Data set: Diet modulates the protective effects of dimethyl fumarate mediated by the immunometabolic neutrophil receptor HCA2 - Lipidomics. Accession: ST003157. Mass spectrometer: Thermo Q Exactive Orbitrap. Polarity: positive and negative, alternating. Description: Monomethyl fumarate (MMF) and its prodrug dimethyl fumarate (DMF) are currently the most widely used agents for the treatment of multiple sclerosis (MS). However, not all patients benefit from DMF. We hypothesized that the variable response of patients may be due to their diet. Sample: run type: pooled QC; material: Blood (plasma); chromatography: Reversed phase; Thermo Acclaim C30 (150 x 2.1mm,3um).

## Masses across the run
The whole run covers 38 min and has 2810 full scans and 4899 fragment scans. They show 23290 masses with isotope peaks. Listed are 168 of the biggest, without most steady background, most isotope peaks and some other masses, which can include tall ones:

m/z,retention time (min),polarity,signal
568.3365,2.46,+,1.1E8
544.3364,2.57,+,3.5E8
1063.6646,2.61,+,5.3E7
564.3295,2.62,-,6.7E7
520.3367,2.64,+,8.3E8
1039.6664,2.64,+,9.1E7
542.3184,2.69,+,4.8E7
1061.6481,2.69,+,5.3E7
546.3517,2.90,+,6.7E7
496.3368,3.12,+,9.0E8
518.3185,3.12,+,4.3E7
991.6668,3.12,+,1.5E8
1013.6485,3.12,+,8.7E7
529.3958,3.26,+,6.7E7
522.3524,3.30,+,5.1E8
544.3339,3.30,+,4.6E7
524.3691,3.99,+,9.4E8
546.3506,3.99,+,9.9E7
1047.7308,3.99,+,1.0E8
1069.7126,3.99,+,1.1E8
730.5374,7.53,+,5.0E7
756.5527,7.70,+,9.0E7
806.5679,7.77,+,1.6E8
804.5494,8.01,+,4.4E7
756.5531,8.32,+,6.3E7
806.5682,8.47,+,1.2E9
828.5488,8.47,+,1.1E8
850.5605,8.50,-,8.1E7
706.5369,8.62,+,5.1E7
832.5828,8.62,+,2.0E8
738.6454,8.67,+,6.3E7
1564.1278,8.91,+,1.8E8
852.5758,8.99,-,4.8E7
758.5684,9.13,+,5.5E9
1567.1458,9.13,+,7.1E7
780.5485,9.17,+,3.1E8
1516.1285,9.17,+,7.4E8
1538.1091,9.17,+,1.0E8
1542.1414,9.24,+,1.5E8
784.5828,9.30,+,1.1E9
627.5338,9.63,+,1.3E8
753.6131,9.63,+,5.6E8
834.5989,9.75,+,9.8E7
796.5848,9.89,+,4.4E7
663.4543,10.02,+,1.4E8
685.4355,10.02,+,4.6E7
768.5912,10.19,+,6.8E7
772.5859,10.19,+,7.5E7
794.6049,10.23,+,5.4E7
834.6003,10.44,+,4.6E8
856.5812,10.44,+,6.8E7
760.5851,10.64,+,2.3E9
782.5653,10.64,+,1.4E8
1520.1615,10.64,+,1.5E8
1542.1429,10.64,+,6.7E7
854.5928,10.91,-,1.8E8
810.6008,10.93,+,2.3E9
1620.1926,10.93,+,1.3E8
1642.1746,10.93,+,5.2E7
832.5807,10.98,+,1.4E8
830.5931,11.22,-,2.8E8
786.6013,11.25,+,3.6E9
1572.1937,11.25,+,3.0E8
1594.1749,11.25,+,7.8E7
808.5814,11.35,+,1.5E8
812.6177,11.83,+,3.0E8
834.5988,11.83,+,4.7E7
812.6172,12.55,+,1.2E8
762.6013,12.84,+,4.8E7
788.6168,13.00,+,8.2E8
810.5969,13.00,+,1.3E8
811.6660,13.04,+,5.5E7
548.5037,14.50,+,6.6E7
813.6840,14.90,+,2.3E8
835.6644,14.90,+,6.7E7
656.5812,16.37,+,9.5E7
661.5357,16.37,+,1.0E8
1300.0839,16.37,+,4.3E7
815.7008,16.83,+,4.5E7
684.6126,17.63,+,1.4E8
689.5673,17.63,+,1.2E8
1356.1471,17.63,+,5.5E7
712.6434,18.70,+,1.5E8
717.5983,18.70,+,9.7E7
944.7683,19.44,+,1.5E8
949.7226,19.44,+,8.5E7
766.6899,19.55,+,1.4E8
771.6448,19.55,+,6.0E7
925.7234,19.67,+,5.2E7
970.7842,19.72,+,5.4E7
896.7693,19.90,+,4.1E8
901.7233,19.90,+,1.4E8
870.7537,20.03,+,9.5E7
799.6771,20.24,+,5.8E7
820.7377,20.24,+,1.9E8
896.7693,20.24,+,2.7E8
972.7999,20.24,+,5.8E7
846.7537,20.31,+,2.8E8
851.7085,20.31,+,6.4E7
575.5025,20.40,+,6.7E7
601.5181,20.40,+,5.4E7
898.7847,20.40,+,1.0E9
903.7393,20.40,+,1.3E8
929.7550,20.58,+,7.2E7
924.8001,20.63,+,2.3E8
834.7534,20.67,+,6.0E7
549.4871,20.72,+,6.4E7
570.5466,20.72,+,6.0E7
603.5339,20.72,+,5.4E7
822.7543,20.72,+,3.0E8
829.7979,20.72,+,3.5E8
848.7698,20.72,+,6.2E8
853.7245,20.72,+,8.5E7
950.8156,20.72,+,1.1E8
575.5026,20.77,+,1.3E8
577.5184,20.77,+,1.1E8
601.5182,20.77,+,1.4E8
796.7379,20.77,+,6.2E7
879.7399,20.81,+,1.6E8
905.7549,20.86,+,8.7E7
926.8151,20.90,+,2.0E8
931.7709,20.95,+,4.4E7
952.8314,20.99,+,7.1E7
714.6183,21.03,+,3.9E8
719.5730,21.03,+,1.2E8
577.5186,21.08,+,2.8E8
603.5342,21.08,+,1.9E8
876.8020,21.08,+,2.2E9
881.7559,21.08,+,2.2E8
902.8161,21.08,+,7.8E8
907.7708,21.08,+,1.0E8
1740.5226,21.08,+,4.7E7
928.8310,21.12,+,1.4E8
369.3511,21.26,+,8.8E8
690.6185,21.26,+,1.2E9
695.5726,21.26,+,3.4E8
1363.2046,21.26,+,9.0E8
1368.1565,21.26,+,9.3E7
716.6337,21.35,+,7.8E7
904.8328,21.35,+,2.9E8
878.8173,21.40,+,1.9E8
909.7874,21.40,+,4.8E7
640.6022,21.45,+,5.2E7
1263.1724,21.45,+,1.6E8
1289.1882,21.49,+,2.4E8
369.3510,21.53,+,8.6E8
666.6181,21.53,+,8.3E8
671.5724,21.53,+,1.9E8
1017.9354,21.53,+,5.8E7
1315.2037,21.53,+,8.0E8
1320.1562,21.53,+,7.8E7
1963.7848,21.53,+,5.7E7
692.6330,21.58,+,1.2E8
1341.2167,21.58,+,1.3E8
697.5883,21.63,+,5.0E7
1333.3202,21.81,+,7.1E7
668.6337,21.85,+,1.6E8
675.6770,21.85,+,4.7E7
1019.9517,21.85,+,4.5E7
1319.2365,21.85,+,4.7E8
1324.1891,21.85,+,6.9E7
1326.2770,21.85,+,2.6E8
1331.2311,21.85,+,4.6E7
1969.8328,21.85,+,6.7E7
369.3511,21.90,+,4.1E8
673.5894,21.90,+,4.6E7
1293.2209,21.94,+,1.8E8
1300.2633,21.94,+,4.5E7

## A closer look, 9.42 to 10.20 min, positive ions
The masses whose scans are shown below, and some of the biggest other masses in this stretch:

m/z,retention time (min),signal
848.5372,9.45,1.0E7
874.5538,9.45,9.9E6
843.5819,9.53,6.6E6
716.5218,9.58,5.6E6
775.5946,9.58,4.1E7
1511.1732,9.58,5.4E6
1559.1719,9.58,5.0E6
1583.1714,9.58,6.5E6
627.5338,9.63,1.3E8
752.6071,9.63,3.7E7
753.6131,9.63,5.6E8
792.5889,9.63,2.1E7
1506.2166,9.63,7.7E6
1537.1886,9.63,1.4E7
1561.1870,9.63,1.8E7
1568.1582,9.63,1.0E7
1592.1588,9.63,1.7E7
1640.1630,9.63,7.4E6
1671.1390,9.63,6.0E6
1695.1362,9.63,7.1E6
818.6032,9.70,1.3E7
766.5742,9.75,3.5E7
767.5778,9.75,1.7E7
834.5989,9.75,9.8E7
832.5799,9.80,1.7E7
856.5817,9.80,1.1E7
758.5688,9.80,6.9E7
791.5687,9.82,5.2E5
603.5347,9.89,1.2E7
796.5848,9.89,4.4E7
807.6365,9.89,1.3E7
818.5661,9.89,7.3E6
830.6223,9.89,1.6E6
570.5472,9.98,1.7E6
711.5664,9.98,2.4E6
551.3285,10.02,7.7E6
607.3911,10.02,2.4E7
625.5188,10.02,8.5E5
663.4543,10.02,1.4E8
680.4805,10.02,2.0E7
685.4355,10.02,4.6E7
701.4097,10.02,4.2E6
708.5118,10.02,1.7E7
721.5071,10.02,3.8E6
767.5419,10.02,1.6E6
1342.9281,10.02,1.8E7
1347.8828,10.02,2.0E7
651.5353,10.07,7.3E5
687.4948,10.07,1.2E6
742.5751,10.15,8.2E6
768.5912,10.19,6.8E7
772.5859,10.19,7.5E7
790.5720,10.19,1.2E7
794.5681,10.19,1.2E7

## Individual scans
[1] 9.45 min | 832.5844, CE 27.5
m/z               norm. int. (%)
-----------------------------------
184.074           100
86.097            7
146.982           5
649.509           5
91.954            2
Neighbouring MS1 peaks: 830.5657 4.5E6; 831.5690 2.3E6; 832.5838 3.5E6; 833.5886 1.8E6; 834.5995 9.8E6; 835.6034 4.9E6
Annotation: Ion C48H83NO8P+, likely [M+H]+ of C48H82NO8P; structure open.
Peak formulas, by exact mass: m/z 184.074 C5H15NO4P+ | m/z 86.097 C5H12N+

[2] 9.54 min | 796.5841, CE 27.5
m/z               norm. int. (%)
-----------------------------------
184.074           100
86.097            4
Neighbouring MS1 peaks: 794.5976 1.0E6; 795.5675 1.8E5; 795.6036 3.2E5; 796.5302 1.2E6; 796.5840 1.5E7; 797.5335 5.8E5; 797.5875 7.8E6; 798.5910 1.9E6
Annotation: Best ion formula, uncertain: C45H83NO8P+.
Peak formulas, by exact mass: m/z 184.074 C5H15NO4P+ | m/z 86.097 C5H12N+

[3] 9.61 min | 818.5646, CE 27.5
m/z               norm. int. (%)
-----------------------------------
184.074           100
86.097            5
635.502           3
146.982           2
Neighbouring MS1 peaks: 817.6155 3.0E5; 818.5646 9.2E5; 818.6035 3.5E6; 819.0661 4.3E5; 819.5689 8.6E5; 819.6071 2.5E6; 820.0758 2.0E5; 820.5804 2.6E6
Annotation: Ion C47H81NO8P+, likely [M+H]+ of C47H80NO8P; structure open.
Peak formulas, by exact mass: m/z 184.074 C5H15NO4P+ | m/z 86.097 C5H12N+

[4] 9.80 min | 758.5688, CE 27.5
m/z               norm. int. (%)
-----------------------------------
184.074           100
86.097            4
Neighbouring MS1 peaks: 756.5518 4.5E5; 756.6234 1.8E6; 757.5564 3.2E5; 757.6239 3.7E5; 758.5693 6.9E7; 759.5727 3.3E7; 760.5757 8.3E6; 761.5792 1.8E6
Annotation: [M+H]+ of PC 34:2, C42H80NO8P.
Peak formulas, by exact mass: m/z 184.074 C5H15NO4P+

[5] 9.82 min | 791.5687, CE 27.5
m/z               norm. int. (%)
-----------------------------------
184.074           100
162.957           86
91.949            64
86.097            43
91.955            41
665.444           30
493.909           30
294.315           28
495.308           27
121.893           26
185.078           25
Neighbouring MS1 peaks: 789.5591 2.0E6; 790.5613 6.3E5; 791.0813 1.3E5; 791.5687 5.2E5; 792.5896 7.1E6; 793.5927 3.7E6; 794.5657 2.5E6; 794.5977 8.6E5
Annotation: Composition C45H80N2O7P+; not identified further. This ion alone may not settle the call.

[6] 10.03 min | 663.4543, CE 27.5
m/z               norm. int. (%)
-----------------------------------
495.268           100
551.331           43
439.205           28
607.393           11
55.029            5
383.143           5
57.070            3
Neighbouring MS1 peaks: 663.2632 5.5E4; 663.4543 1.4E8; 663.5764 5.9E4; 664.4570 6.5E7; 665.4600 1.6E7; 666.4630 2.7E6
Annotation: [M+H]+, C42H63O4P, CC(C)(C)c1ccc(OP(=O)(Oc2ccc(C(C)(C)C)cc2C(C)(C)C)Oc2ccc(C(C)(C)C)cc2C(C)(C)C)c(C(C)(C)C)c1, Tris(2,4-di-tert-butylphenyl)phosphate [level 2]. Compound class: Organic phosphoric acids and derivatives.
Peak formulas, by exact mass: m/z 607.393 C38H56O4P+ loss of C4H8 | m/z 551.331 C34H48O4P+ loss of C8H16 | m/z 495.268 C30H40O4P+ loss of C12H24 | m/z 439.205 C26H32O4P+ | m/z 383.143 C22H24O4P+

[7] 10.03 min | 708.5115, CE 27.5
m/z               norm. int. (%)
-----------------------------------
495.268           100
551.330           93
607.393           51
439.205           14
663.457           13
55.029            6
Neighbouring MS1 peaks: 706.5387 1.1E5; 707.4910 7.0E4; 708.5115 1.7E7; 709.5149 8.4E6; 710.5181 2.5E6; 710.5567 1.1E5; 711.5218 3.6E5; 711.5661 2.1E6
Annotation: Neutral losses: C2H7N to 663.457. Formula: undetermined. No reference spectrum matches.

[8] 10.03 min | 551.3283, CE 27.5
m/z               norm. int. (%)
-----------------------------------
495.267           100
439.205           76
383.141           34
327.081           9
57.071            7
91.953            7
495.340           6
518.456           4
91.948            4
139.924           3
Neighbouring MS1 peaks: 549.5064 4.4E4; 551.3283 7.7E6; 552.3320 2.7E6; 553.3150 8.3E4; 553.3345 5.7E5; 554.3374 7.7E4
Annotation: Appears at about the same time as scan 6, which has this ion among its fragments, so it may be a piece broken off in the ion source. Without that clue: Tentatively bis(2,4-ditert-butylphenyl) phenyl phosphate, CC(C)(C)c1ccc(OP(=O)(Oc2ccccc2)Oc2ccc(C(C)(C)C)cc2C(C)(C)C)c(C(C)(C)C)c1 (C34H47O4P, [M+H]+). Likely class: Organic phosphoric acids and derivatives.
Structure candidates for C34H47O4P [M+H]+, most likely first: bis(2,4-ditert-butylphenyl) phenyl phosphate, CC(C)(C)c1ccc(OP(=O)(Oc2ccccc2)Oc2ccc(C(C)(C)C)cc2C(C)(C)C)c(C(C)(C)C)c1: 54% | not listed: 46%
Peak formulas, by exact mass: m/z 495.267 C30H40O4P+ loss of C4H8 | m/z 439.205 C26H32O4P+ loss of C8H16 | m/z 383.141 C22H24O4P+ loss of C12H24 | m/z 327.081 C18H16O4P+ | m/z 57.071 C4H9+

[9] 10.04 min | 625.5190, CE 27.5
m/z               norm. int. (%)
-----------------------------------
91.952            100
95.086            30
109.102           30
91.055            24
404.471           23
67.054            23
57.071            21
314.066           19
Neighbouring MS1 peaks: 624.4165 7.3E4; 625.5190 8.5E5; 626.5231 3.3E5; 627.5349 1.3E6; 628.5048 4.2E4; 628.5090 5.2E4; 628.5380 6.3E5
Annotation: Composition C41H69O4+; not identified further. A better scan would help confirm this. Much of the strong signal is not assigned to this ion.

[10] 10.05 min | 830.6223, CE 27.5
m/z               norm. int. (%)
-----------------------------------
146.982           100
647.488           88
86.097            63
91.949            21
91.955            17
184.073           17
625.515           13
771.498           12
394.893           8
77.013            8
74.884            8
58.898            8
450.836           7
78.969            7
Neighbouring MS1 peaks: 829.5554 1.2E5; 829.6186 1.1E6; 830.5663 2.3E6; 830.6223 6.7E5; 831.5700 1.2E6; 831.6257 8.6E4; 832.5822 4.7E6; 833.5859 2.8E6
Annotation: Likely the lipid SM 42:5;O2 (C47H87N2O6P, [M+Na]+). What was isolated is the M+1 isotope of that ion. The spectrum may be mixed.

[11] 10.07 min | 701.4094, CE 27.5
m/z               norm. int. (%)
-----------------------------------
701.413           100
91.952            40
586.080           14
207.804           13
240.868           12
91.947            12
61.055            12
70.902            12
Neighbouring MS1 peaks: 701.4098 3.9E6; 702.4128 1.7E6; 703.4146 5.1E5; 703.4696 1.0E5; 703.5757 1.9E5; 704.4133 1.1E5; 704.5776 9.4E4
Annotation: Elutes with scan 6, and together they fit one molecule, C42H63O4P, as [M+H]+ there and [M+K]+ here. So this ion is probably C42H63KO4P+.

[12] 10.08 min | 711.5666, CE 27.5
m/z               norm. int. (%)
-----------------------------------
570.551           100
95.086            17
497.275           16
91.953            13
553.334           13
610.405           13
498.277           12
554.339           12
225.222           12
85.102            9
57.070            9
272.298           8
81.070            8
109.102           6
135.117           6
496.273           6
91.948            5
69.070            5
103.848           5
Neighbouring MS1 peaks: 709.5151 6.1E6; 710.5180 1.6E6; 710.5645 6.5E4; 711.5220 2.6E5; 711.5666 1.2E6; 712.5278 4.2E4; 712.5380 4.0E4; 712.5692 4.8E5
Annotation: Neutral losses: C2H8NO4P to 570.551. Formula: undetermined. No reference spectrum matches.

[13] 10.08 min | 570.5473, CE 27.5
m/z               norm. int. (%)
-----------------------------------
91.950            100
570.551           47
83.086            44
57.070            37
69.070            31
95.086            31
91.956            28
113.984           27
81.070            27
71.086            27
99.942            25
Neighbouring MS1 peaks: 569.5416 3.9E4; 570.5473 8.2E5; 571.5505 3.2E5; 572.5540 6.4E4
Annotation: Formula: undetermined. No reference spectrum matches.

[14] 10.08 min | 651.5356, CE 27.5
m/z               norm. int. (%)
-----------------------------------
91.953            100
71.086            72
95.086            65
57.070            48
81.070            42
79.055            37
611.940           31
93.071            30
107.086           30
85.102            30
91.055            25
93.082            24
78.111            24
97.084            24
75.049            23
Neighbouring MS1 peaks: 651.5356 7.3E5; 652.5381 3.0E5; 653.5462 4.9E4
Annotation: Best ion formula, uncertain: C43H71O4+. A better scan would help confirm this.
Peak formulas, by exact mass: m/z 107.086 C8H11+ | m/z 95.086 C7H11+ | m/z 93.071 C7H9+ | m/z 91.055 C7H7+ | m/z 85.102 C6H13+ | m/z 81.070 C6H9+ | m/z 79.055 C6H7+ | m/z 71.086 C5H11+ | m/z 57.070 C4H9+

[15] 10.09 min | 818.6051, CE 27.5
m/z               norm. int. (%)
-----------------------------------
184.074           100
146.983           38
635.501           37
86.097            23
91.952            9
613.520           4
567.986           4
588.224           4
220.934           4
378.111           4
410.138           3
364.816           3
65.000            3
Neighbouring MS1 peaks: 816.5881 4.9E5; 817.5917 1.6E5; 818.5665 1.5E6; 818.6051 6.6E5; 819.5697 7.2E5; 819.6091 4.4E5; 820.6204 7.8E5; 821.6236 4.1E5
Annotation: Likely the lipid PC O-40:7 (C48H84NO7P, [M+H]+). A better scan would help confirm this. The spectrum may be mixed.
Peak formulas, by exact mass: m/z 613.520 C40H69O4+ | m/z 184.074 C5H15NO4P+ | m/z 86.097 C5H12N+

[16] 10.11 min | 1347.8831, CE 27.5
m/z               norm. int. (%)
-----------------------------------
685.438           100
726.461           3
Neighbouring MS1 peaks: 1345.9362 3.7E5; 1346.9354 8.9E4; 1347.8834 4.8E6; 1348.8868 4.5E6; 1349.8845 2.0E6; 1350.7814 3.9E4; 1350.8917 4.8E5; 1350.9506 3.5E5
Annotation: Elutes with scan 6, and together they fit one molecule, C42H63O4P, as [M+H]+ there and [2M+Na]+ here. So this ion is probably C84H126NaO8P2+.

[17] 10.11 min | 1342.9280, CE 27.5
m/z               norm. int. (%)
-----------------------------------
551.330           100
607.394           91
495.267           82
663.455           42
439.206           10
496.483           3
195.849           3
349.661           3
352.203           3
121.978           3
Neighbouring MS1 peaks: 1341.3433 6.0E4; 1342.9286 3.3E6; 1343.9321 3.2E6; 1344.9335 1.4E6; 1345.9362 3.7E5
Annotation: Comes out with scan 6, and the two masses fit one molecule, C42H63O4P, as [M+H]+ there and [2M+NH4]+ here. That would make the ion C84H130NO8P2+.

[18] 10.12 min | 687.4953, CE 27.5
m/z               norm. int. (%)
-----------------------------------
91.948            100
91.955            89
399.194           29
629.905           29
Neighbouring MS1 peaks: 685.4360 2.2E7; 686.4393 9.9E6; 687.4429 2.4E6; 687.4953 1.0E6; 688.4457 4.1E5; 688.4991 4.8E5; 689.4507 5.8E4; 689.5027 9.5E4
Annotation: Best ion formula, uncertain: C43H68NaO5+. This ion alone may not settle the call. The spectrum may be mixed.

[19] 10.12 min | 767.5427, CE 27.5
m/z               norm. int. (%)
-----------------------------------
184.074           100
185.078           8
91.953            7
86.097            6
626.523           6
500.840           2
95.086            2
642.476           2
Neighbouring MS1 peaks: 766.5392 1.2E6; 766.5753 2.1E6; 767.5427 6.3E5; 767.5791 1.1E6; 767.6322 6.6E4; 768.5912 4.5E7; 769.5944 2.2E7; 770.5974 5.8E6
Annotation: Best ion formula, uncertain: C43H77NO8P+. Likely class: Glycerophospholipids. What was isolated is the M+1 isotope of that ion. The spectrum may be mixed.

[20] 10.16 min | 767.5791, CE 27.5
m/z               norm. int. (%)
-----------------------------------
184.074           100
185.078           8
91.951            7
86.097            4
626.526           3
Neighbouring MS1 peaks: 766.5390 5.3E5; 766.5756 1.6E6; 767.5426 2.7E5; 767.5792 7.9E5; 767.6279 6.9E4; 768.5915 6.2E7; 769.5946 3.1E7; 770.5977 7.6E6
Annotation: Composition C44H81NO7P+; not identified further. Likely class: Glycerophospholipids. What was isolated is the M+1 isotope of that ion.

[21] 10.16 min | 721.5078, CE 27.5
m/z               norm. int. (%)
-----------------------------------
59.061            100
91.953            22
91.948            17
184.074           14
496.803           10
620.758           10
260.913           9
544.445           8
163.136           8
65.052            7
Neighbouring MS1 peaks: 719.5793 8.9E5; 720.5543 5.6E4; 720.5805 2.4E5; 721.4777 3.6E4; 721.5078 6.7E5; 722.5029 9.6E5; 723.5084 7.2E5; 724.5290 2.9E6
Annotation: Best ion formula, uncertain: C44H70N2O4P+. This ion alone may not settle the call.
Peak formulas, by exact mass: m/z 184.074 C5H15NO4P+ | m/z 59.061 C2H7N2+

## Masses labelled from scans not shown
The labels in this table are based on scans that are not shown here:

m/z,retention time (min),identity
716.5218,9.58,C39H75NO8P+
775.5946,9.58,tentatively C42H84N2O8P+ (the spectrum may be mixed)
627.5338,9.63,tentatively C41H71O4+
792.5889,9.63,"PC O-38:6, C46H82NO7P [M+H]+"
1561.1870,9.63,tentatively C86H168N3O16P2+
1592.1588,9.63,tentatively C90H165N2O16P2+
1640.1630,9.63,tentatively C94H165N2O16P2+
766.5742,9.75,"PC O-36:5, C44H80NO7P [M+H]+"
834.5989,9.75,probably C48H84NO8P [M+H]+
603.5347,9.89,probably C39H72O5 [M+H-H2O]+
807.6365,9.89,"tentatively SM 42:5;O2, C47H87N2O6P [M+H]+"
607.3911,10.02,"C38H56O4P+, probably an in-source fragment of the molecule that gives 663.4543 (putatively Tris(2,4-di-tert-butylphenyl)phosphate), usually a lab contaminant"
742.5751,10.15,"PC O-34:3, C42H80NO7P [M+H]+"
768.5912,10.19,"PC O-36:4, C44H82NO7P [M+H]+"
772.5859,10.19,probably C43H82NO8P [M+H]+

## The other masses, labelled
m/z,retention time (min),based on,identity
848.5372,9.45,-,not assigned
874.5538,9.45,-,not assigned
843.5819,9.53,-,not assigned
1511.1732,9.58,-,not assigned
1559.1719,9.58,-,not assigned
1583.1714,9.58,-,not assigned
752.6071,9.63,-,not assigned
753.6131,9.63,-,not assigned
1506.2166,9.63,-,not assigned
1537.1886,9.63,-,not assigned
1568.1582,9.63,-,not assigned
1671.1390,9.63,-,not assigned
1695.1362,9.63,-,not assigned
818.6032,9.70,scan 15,"likely PC O-40:7, C48H84NO7P [M+H]+ (the spectrum may be mixed)"
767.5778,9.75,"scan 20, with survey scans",probably an isotope peak of 766.5742
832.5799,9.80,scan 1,probably C48H82NO8P [M+H]+
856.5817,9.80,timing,probably [M+Na]+ of the molecule that gives 834.5989 (C48H84NO8P)
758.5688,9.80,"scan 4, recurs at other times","PC 34:2, C42H80NO8P [M+H]+ (perhaps background, or a peak's tail)"
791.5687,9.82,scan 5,probably C45H80N2O7P+
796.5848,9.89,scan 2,tentatively C45H83NO8P+
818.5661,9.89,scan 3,probably C47H80NO8P [M+H]+
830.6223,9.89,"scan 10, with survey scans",probably an isotope peak of 829.6185
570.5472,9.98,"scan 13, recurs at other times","not assigned (perhaps background, or a peak's tail)"
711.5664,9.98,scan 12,not assigned
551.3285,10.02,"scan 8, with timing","tentatively bis(2,4-ditert-butylphenyl) phenyl phosphate, C34H47O4P [M+H]+, usually a lab contaminant, though it may just be an in-source fragment of the molecule that gives 663.4543 (putatively Tris(2,4-di-tert-butylphenyl)phosphate), usually a lab contaminant"
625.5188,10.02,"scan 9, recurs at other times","probably C41H69O4+ (the spectrum may be mixed) (perhaps background, or a peak's tail)"
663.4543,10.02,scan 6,"putatively Tris(2,4-di-tert-butylphenyl)phosphate, C42H63O4P [M+H]+, usually a lab contaminant"
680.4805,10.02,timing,"probably [M+NH4]+ of the molecule that gives 663.4543 (putatively Tris(2,4-di-tert-butylphenyl)phosphate), usually a lab contaminant"
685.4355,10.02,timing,"probably [M+Na]+ of the molecule that gives 663.4543 (putatively Tris(2,4-di-tert-butylphenyl)phosphate), usually a lab contaminant"
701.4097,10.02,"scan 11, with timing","probably [M+K]+ of the molecule that gives 663.4543 (putatively Tris(2,4-di-tert-butylphenyl)phosphate), usually a lab contaminant"
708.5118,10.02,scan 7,not assigned
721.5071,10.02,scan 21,tentatively C44H70N2O4P+
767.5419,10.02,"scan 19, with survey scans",probably an isotope peak of 766.5385
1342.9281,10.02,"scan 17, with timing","probably [2M+NH4]+ of the molecule that gives 663.4543 (putatively Tris(2,4-di-tert-butylphenyl)phosphate), usually a lab contaminant"
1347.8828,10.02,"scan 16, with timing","probably [2M+Na]+ of the molecule that gives 663.4543 (putatively Tris(2,4-di-tert-butylphenyl)phosphate), usually a lab contaminant"
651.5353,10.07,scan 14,tentatively C43H71O4+
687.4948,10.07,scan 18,tentatively C43H68NaO5+ (the spectrum may be mixed)
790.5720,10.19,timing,probably [M+Na]+ of the molecule that gives 768.5912 (PC O-36:4)
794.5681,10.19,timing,probably [M+Na]+ of the molecule that gives 772.5859 (C43H82NO8P)

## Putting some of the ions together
- At 9.75 min, 2 masses probably come from one molecule, C48H84NO8P: 834.5989 [M+H]+ and 856.5817 [M+Na]+.
- At 10.02 min, 7 masses probably come from one molecule, putatively Tris(2,4-di-tert-butylphenyl)phosphate (C42H63O4P), usually a lab contaminant: 663.4543 [M+H]+, 685.4355 [M+Na]+, 680.4805 [M+NH4]+, 701.4097 [M+K]+, 1347.8828 [2M+Na]+, 1342.9281 [2M+NH4]+ and 607.3911 fragment.
- At 10.19 min, 2 masses probably come from one molecule, PC O-36:4 (C44H82NO7P): 768.5912 [M+H]+ and 790.5720 [M+Na]+.
- At 10.19 min, 2 masses probably come from one molecule, C43H82NO8P: 772.5859 [M+H]+ and 794.5681 [M+Na]+.